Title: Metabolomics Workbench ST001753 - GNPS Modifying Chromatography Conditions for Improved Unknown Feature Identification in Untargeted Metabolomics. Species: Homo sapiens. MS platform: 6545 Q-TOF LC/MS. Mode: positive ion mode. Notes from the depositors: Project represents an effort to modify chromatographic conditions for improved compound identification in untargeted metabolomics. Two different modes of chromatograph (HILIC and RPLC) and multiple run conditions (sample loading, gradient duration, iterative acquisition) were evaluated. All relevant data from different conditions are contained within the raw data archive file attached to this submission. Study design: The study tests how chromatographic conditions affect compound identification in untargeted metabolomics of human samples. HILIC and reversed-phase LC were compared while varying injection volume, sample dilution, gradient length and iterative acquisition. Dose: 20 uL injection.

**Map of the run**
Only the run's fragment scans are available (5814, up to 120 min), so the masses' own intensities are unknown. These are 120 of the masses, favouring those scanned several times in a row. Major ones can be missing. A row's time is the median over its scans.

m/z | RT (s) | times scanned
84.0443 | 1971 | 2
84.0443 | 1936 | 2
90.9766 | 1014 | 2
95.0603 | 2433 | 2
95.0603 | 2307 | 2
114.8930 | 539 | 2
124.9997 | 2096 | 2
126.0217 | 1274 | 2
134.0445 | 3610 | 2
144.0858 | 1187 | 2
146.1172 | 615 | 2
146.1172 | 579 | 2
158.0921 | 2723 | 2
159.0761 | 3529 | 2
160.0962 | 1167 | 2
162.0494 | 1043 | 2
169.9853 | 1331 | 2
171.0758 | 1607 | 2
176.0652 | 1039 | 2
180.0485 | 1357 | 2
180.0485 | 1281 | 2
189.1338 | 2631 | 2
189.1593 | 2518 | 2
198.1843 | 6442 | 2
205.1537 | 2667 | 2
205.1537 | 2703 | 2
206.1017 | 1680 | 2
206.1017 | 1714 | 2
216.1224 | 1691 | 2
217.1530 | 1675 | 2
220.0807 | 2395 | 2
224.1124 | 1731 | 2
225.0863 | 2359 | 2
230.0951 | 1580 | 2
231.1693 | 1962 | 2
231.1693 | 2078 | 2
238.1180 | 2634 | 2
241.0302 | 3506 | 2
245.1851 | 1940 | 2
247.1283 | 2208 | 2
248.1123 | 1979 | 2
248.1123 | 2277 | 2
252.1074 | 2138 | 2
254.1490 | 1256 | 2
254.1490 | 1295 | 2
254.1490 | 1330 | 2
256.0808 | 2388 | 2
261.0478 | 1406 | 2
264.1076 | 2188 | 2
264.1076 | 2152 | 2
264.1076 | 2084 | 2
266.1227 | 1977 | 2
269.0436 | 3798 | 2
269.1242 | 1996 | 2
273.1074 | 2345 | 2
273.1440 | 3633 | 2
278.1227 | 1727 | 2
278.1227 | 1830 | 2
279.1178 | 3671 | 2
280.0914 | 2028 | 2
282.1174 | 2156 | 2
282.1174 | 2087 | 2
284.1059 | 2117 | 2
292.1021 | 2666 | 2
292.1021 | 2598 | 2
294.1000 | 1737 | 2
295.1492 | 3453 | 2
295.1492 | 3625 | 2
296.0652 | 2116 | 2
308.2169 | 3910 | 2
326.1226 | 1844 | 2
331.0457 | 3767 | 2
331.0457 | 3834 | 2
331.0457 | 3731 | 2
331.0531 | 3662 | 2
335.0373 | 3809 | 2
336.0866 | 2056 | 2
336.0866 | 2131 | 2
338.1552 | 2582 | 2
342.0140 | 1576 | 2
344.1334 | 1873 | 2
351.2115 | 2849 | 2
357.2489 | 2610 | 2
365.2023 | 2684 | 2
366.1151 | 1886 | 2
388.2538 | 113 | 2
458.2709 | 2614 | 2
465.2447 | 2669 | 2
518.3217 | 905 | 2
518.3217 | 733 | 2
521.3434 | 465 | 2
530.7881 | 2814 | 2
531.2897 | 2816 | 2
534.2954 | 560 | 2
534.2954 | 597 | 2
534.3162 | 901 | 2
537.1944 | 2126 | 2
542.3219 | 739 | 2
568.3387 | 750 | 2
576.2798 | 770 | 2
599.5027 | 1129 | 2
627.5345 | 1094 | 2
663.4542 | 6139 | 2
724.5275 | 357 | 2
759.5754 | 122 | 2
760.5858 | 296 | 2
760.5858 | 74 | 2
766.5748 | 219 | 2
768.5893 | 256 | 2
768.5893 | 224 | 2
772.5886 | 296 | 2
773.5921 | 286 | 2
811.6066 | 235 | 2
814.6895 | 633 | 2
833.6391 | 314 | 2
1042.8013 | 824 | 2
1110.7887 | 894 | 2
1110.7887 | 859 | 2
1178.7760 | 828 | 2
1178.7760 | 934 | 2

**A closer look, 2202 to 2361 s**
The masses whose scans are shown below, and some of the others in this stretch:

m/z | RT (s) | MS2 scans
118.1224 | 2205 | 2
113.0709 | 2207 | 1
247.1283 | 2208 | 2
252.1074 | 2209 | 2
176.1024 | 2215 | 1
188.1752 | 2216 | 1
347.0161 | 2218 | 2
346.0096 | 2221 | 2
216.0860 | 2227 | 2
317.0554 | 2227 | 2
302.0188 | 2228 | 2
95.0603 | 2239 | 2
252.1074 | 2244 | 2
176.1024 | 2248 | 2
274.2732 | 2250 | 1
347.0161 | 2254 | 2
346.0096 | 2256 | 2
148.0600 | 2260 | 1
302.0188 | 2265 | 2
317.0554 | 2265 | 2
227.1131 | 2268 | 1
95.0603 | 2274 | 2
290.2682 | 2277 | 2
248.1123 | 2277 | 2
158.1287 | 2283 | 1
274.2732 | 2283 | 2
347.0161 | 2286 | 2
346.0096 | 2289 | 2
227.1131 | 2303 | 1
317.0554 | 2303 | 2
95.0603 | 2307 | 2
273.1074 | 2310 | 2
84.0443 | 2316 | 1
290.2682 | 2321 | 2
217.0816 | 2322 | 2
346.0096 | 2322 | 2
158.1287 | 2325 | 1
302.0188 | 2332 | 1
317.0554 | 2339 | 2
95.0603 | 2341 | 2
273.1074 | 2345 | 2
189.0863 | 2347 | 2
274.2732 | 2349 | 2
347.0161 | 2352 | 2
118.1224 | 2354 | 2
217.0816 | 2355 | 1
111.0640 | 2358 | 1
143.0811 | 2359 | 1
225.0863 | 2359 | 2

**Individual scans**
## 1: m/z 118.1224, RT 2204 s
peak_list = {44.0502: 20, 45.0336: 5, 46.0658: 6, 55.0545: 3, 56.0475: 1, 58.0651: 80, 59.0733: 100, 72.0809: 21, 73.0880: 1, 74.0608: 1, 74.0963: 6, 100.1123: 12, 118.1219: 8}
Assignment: Likely N,N-Diethylethanolamine, CCN(CC)CCO (C6H15NO, [M+H]+).
Peak assignments: 118.1219 C6H16NO+ precursor | 100.1123 C6H14N+ (H2O lost) | 74.0963 C4H12N+ (C2H4O lost) | 72.0809 C4H10N+ (C2H6O lost) | 58.0651 C3H8N+ (C3H8O lost) | 46.0658 C2H8N+ (C4H8O lost) | 45.0336 C2H5O+ (C4H11N lost) | 44.0502 C2H6N+ (C4H10O lost)
Structure candidates for C6H15NO [M+H]+, most likely first: 80% N,N-Diethylethanolamine, CCN(CC)CCO | 20% none of these

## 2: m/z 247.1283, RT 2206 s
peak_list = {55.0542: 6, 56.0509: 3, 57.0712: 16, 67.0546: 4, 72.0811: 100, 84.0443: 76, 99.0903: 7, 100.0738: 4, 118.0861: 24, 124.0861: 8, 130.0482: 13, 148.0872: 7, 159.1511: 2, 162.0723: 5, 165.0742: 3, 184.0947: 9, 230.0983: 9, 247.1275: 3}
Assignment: Ion C10H19N2O5+, likely [M+H]+ of C10H18N2O5; structure open. This scan alone may not settle the call.
Peak assignments: 247.1275 C10H19N2O5+ precursor | 118.0861 C5H12NO2+ | 84.0443 C4H6NO+ | 72.0811 C4H10N+ | 55.0542 C4H7+
Structure candidates for C10H18N2O5 [M+H]+, most likely first: 41% gamma-glutamylvaline, CC(C)C(NC(=O)CCC(N)C(=O)O)C(=O)O | 7% 2-amino-5-[[(1S)-1-carboxybutyl]amino]-5-oxopentanoic acid, CCCC(NC(=O)CCC(N)C(=O)O)C(=O)O | 4% H-glu-val-oh, CC(C)C(NC(=O)C(N)CCC(=O)O)C(=O)O | 48% none of these

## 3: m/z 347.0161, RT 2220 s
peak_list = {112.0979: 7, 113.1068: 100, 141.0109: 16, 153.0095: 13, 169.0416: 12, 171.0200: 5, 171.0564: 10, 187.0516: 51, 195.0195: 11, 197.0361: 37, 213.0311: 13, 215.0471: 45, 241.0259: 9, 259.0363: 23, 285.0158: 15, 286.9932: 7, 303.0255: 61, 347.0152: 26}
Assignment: Precursor loses CO2 to 303.0255. Fragments with one fitting formula: 113.1068 C6H13N2+.

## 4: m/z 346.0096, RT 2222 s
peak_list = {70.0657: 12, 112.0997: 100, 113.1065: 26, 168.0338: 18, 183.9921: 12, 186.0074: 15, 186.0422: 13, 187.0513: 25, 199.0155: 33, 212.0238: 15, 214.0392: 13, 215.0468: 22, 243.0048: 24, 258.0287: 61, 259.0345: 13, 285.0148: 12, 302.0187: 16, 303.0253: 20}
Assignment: Precursor loses CO2 to 302.0187. Fragments with one fitting formula: 113.1065 C6H13N2+, 70.0657 C4H8N+.

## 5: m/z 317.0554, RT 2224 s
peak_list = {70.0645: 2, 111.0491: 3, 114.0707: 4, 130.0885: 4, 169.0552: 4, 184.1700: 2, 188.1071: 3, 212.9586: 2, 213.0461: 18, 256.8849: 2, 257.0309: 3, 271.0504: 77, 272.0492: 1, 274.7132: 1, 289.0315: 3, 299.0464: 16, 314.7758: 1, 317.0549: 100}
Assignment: Precursor loses H2O to 299.0464, CH2O2 to 271.0504.

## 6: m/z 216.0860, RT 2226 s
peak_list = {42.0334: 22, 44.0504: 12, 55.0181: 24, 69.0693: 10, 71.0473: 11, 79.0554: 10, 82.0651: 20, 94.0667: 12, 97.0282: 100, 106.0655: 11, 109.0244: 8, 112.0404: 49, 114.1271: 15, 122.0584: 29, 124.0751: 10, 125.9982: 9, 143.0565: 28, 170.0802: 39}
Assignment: Ion C9H14NO5+, likely [M+H]+ of C9H13NO5; structure open.
Peak assignments: 170.0802 C8H12NO3+ (CH2O2 lost) | 124.0751 C7H10NO+ (C2H4O4 lost) | 106.0655 C7H8N+ | 97.0282 C5H5O2+ | 82.0651 C5H8N+ | 69.0693 C5H9+ | 55.0181 C3H3O+ | 44.0504 C2H6N+ | 42.0334 C2H4N+

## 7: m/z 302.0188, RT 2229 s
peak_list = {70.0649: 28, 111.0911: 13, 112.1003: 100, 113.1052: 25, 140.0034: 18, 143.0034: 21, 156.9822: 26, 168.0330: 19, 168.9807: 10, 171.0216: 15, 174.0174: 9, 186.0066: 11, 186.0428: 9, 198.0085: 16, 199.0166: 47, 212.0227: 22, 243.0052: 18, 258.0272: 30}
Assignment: Fragments with one fitting formula: 70.0649 C4H8N+. Possible markers: 70.0649 (proline immonium).

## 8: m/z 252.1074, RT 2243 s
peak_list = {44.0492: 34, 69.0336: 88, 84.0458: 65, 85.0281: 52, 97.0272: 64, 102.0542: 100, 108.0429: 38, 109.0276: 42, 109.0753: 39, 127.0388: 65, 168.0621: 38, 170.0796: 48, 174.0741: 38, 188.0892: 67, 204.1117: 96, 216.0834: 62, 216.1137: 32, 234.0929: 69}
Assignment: Tentative composition C9H18NO7+.

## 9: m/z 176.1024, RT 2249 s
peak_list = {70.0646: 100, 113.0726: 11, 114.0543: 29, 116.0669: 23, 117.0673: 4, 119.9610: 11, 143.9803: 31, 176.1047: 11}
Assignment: Likely Citrulline, NC(=O)NCCCC(N)C(=O)O (C6H13N3O3, [M+H]+). Likely class: Carboxylic acids and derivatives. This scan alone may not settle the call.
Peak assignments: 176.1047 C6H14N3O3+ precursor | 114.0543 C5H8NO2+ (CH6N2O lost) | 70.0646 C4H8N+
Structure candidates for C6H13N3O3 [M+H]+, most likely first: 89% Citrulline, NC(=O)NCCCC(N)C(=O)O | 11% none of these

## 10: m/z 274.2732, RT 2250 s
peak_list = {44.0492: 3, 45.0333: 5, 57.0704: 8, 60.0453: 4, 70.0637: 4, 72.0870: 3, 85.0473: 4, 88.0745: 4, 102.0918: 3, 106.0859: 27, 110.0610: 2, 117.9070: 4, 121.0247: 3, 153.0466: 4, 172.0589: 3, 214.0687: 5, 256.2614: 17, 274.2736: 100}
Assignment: Ion C16H36NO2+, likely [M+H]+ of C16H35NO2; structure open.

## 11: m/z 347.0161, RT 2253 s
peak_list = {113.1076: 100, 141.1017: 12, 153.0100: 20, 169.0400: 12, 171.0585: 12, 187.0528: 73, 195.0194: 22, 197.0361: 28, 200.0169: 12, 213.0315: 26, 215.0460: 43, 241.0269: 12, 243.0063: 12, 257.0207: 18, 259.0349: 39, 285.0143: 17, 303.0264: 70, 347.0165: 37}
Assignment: Candidate ion formulas, none certain: C9H14N2NaO7P2+ 0.11. Precursor loses CO2 to 303.0264. Fragments with one fitting formula: 113.1076 C6H13N2+.

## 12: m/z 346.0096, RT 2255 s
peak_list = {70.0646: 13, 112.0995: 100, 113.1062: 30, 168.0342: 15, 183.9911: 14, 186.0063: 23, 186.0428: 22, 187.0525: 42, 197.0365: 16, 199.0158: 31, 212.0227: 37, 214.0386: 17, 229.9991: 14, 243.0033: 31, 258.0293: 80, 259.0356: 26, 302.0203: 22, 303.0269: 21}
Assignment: Precursor loses CO2 to 302.0203. Fragments with one fitting formula: 70.0646 C4H8N+.

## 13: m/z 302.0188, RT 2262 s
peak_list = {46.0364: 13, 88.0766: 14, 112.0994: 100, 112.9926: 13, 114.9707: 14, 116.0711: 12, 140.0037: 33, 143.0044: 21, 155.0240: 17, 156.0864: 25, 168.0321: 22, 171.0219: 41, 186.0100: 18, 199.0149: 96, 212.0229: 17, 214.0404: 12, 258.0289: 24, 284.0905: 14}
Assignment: Precursor loses CO2 to 258.0289. Fragments with one fitting formula: 116.0711 C5H10NO2+, 88.0766 C4H10NO+.

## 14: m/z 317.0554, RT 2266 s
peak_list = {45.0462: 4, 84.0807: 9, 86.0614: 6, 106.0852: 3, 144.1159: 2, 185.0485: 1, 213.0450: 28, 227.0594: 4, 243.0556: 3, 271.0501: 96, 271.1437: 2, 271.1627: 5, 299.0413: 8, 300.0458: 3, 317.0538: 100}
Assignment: Candidate ion formulas, none certain: C10H13N4O6S+ 0.12; C13H14N2NaO4S+ 0.09. Precursor loses CH2O2 to 271.0501. Fragments with one fitting formula: 84.0807 C5H10N+.

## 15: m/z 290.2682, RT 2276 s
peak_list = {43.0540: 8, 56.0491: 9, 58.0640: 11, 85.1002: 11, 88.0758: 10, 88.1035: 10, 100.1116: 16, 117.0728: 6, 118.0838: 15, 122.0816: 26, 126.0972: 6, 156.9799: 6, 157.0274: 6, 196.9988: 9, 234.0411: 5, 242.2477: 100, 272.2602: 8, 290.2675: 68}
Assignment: Ion C16H36NO3+, likely [M+H]+ of C16H35NO3; structure open.
Peak assignments: 290.2675 C16H36NO3+ precursor | 242.2477 C15H32NO+ (CH4O2 lost) | 122.0816 C4H12NO3+ | 100.1116 C6H14N+ | 88.0758 C4H10NO+ | 85.1002 C6H13+ | 56.0491 C3H6N+ | 43.0540 C3H7+

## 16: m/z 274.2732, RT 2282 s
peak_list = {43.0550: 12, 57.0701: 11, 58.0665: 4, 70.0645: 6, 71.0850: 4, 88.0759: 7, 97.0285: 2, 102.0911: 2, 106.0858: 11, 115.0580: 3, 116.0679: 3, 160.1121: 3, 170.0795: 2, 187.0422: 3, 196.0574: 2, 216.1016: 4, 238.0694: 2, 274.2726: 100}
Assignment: Ion C16H36NO2+, likely [M+H]+ of C16H35NO2; structure open.
Peak assignments: 274.2726 C16H36NO2+ precursor | 106.0858 C4H12NO2+ | 102.0911 C5H12NO+ | 88.0759 C4H10NO+ | 71.0850 C5H11+ | 70.0645 C4H8N+ | 57.0701 C4H9+ | 43.0550 C3H7+
Structure candidates, most likely first: 26% Lauryldiethanolamine, CCCCCCCCCCCCN(CCO)CCO as [M+H]+ | 6% Palmitic acid, CCCCCCCCCCCCCCCC(=O)O as [M+NH4]+ | 5% Methyl pentadecanoate, CCCCCCCCCCCCCCC(=O)OC as [M+NH4]+ | 63% none of these

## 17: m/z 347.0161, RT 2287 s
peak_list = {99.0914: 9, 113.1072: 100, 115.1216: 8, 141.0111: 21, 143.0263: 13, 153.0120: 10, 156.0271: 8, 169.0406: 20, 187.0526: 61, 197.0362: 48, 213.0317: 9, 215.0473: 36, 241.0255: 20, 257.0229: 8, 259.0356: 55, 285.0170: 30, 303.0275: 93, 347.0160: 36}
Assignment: Precursor loses CO2 to 303.0275. Fragments with one fitting formula: 113.1072 C6H13N2+, 99.0914 C5H11N2+.

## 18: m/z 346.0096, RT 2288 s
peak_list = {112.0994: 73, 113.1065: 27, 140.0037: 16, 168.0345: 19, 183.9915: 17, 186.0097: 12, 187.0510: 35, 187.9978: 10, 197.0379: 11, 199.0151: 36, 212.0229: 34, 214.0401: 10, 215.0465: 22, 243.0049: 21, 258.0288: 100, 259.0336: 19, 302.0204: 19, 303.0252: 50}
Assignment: Precursor loses CO2 to 302.0204. Fragments with one fitting formula: 113.1065 C6H13N2+.

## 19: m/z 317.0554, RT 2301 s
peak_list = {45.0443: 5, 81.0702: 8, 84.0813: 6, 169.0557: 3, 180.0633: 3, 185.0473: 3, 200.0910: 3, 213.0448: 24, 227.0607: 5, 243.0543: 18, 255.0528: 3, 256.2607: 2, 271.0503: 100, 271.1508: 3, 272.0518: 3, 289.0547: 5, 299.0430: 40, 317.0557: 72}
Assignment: Candidate ion formulas, none certain: C10H13N4O6S+ 0.13. Precursor loses CH2O2 to 271.0503, C2H2O3 to 243.0543. Fragments with one fitting formula: 84.0813 C5H10N+, 81.0702 C6H9+.

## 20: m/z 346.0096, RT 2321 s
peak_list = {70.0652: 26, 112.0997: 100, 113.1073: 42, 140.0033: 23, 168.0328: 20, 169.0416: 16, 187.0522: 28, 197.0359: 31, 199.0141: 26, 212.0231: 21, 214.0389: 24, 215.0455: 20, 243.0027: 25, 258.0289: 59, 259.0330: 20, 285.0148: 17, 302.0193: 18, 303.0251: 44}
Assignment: Precursor loses CO2 to 302.0193. Fragments with one fitting formula: 113.1073 C6H13N2+, 70.0652 C4H8N+. Possible markers: 70.0652 (proline immonium).

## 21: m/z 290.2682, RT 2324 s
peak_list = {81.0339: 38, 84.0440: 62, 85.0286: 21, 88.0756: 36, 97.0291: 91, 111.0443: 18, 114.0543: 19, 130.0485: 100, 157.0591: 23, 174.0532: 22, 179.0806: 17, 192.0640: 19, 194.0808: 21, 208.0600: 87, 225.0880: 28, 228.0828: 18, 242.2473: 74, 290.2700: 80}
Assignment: Tentative composition C16H36NO3+.

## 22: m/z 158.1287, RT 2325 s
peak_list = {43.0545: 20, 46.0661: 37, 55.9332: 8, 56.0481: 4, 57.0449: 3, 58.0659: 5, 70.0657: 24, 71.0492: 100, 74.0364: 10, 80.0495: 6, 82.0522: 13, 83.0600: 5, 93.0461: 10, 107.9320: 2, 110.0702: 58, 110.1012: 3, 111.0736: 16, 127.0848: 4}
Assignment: Ion C7H16N3O+, likely [M+H]+ of C7H15N3O; structure open.
Peak assignments: 110.0702 C5H8N3+ | 83.0600 C4H7N2+ (C3H9NO lost) | 80.0495 C5H6N+ | 71.0492 C4H7O+ (C3H9N3 lost) | 70.0657 C4H8N+ (C3H8N2O lost) | 58.0659 C3H8N+ | 46.0661 C2H8N+ | 43.0545 C3H7+

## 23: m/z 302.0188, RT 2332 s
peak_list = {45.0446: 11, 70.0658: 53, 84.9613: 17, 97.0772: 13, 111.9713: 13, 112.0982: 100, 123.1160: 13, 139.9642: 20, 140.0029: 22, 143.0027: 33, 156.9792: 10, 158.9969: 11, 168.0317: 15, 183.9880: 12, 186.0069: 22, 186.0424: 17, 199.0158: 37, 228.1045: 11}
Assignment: Fragments with one fitting formula: 70.0658 C4H8N+. Possible markers: 70.0658 (proline immonium).

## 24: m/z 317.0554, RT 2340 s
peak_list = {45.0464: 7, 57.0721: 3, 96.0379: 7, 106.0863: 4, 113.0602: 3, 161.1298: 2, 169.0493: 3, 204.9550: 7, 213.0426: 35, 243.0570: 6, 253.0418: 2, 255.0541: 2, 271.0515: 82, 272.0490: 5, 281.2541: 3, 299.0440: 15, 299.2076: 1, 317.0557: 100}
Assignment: Candidate ion formulas, none certain: C12H15Cl2N4O2+ 0.13. Precursor loses H2O to 299.0440, CH2O2 to 271.0515.

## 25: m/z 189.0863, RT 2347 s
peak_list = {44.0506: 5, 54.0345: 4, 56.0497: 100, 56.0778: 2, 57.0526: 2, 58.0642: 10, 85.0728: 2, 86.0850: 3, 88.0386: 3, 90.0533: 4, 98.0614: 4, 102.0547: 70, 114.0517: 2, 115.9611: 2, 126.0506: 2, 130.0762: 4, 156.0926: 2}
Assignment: Ion C7H13N2O4+, likely [M+H]+ of C7H12N2O4; structure open.
Peak assignments: 102.0547 C4H8NO2+ (C3H5NO2 lost) | 58.0642 C3H8N+ | 56.0497 C3H6N+ | 54.0345 C3H4N+
Structure candidates for C7H12N2O4 [M+H]+, most likely first: 14% 2-[3-(carboxymethyl)imidazolidin-1-yl]acetic acid, O=C(O)CN1CCN(CC(=O)O)C1 | 86% none of these

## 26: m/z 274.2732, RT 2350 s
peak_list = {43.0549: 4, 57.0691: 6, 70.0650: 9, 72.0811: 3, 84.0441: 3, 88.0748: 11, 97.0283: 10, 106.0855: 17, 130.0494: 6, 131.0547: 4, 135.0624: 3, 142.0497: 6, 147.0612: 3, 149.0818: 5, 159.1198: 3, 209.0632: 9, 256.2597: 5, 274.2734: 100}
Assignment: [M+H]+ of C16H35NO2; a weak lead is Lauryldiethanolamine, CCCCCCCCCCCCN(CCO)CCO or something close to it.

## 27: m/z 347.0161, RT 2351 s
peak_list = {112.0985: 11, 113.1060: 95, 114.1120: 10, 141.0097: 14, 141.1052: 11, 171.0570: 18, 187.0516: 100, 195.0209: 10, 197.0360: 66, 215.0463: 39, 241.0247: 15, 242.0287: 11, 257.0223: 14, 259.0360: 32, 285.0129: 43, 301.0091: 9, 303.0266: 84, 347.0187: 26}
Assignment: Precursor loses CO2 to 303.0266.

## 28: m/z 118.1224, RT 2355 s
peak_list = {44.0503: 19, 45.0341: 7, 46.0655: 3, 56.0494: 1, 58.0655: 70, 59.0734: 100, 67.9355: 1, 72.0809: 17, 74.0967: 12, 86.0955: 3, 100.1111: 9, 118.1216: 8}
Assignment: Likely N,N-Diethylethanolamine, CCN(CC)CCO (C6H15NO, [M+H]+). Likely class: Organonitrogen compounds.
Peak assignments: 118.1216 C6H16NO+ precursor | 100.1111 C6H14N+ (H2O lost) | 74.0967 C4H12N+ (C2H4O lost) | 72.0809 C4H10N+ (C2H6O lost) | 58.0655 C3H8N+ (C3H8O lost) | 45.0341 C2H5O+ (C4H11N lost) | 44.0503 C2H6N+ (C4H10O lost)
Structure candidates for C6H15NO [M+H]+, most likely first: 80% N,N-Diethylethanolamine, CCN(CC)CCO | 20% none of these

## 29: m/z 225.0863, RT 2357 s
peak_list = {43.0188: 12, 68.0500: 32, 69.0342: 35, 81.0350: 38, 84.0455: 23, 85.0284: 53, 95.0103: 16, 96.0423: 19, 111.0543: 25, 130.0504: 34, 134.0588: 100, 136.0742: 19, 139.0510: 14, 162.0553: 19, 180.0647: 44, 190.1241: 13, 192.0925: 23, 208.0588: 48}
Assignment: Ion formula C10H13N2O4+; adduct and structure open. This scan alone may not settle the call.

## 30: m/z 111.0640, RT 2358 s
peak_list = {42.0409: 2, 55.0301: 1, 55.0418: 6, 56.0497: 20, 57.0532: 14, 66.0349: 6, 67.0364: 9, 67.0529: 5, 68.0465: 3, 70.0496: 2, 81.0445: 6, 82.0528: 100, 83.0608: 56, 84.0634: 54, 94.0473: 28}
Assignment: No annotation.

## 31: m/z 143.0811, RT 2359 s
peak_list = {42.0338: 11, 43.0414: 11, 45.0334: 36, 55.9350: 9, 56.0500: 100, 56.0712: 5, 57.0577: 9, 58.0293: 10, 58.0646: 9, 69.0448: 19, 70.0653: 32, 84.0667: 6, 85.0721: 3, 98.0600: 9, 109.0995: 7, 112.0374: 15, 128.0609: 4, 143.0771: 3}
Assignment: Ion C6H11N2O2+, likely [M+H]+ of C6H10N2O2; structure open.
Peak assignments: 98.0600 C5H8NO+ (CH3NO lost) | 70.0653 C4H8N+ (C2H3NO2 lost) | 69.0448 C3H5N2+ (C3H6O2 lost) | 58.0646 C3H8N+ (C3H3NO2 lost) | 58.0293 C2H4NO+ (C4H7NO lost) | 56.0500 C3H6N+ (C3H5NO2 lost) | 45.0334 C2H5O+ (C4H6N2O lost) | 42.0338 C2H4N+
Structure candidates for C6H10N2O2 [M+H]+, most likely first: 6% 1,5,6,7,8,8a-hexahydro-[1,3]oxazolo[3,4-a]pyrazin-3-one, O=C1OCC2CNCCN12 | 5% 2-(3-methyl-2H-imidazol-1-yl)acetic acid, CN1C=CN(CC(=O)O)C1 | 4% 1,3-dimethyl-2H-imidazole-2-carboxylic acid, CN1C=CN(C)C1C(=O)O | 85% none of these

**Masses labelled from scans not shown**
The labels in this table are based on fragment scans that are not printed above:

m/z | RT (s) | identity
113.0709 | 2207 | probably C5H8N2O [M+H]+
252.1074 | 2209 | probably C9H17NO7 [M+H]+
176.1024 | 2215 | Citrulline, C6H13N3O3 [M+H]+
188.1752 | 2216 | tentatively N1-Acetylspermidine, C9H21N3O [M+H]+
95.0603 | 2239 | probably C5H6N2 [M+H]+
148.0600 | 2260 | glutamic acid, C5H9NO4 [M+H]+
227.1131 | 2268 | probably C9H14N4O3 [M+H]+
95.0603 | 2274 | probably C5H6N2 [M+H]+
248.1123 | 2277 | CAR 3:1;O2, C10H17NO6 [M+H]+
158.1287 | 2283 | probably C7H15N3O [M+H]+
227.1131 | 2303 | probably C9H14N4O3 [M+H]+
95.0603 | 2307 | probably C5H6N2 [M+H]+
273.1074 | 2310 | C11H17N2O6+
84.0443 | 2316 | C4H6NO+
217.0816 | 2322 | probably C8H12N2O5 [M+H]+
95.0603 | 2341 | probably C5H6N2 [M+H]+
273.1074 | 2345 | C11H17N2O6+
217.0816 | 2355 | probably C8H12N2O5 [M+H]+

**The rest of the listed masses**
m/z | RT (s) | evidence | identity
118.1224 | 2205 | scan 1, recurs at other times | likely N,N-Diethylethanolamine, C6H15NO [M+H]+, usually a lab contaminant (perhaps background, or a peak's tail)
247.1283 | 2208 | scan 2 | probably C10H18N2O5 [M+H]+
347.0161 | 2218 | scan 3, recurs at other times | not assigned (perhaps background, or a peak's tail)
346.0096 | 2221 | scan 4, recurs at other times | not assigned (perhaps background, or a peak's tail)
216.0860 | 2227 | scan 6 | probably C9H13NO5 [M+H]+
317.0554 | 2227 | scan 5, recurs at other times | not assigned (perhaps background, or a peak's tail)
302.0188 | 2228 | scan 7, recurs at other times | not assigned (perhaps background, or a peak's tail)
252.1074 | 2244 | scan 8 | tentatively C9H18NO7+
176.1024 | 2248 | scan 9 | likely Citrulline, C6H13N3O3 [M+H]+
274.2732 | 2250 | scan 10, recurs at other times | probably C16H35NO2 [M+H]+ (perhaps background, or a peak's tail)
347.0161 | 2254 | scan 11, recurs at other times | not assigned (perhaps background, or a peak's tail)
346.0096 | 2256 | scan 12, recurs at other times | not assigned (perhaps background, or a peak's tail)
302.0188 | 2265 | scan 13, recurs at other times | not assigned (perhaps background, or a peak's tail)
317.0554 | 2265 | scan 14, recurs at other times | not assigned (perhaps background, or a peak's tail)
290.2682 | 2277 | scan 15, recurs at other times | probably C16H35NO3 [M+H]+ (perhaps background, or a peak's tail)
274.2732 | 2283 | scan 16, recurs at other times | probably C16H35NO2 [M+H]+ (perhaps background, or a peak's tail)
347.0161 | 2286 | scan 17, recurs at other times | not assigned (perhaps background, or a peak's tail)
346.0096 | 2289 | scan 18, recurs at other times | not assigned (perhaps background, or a peak's tail)
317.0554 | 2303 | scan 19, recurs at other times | not assigned (perhaps background, or a peak's tail)
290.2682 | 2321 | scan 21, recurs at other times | tentatively C16H36NO3+ (perhaps background, or a peak's tail)
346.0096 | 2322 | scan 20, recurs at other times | not assigned (perhaps background, or a peak's tail)
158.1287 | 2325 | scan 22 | probably C7H15N3O [M+H]+
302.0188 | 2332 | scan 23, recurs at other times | not assigned (perhaps background, or a peak's tail)
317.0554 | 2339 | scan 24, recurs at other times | not assigned (perhaps background, or a peak's tail)
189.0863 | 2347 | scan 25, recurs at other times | probably C7H12N2O4 [M+H]+ (perhaps background, or a peak's tail)
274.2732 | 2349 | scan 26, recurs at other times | tentatively Lauryldiethanolamine or an isomer, C16H35NO2 [M+H]+, usually a lab contaminant (perhaps background, or a peak's tail)
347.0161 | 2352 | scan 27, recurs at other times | not assigned (perhaps background, or a peak's tail)
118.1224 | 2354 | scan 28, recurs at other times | likely N,N-Diethylethanolamine, C6H15NO [M+H]+, usually a lab contaminant (perhaps background, or a peak's tail)
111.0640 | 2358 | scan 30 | not assigned
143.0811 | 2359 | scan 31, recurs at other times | probably C6H10N2O2 [M+H]+ (perhaps background, or a peak's tail)
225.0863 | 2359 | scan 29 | probably C10H13N2O4+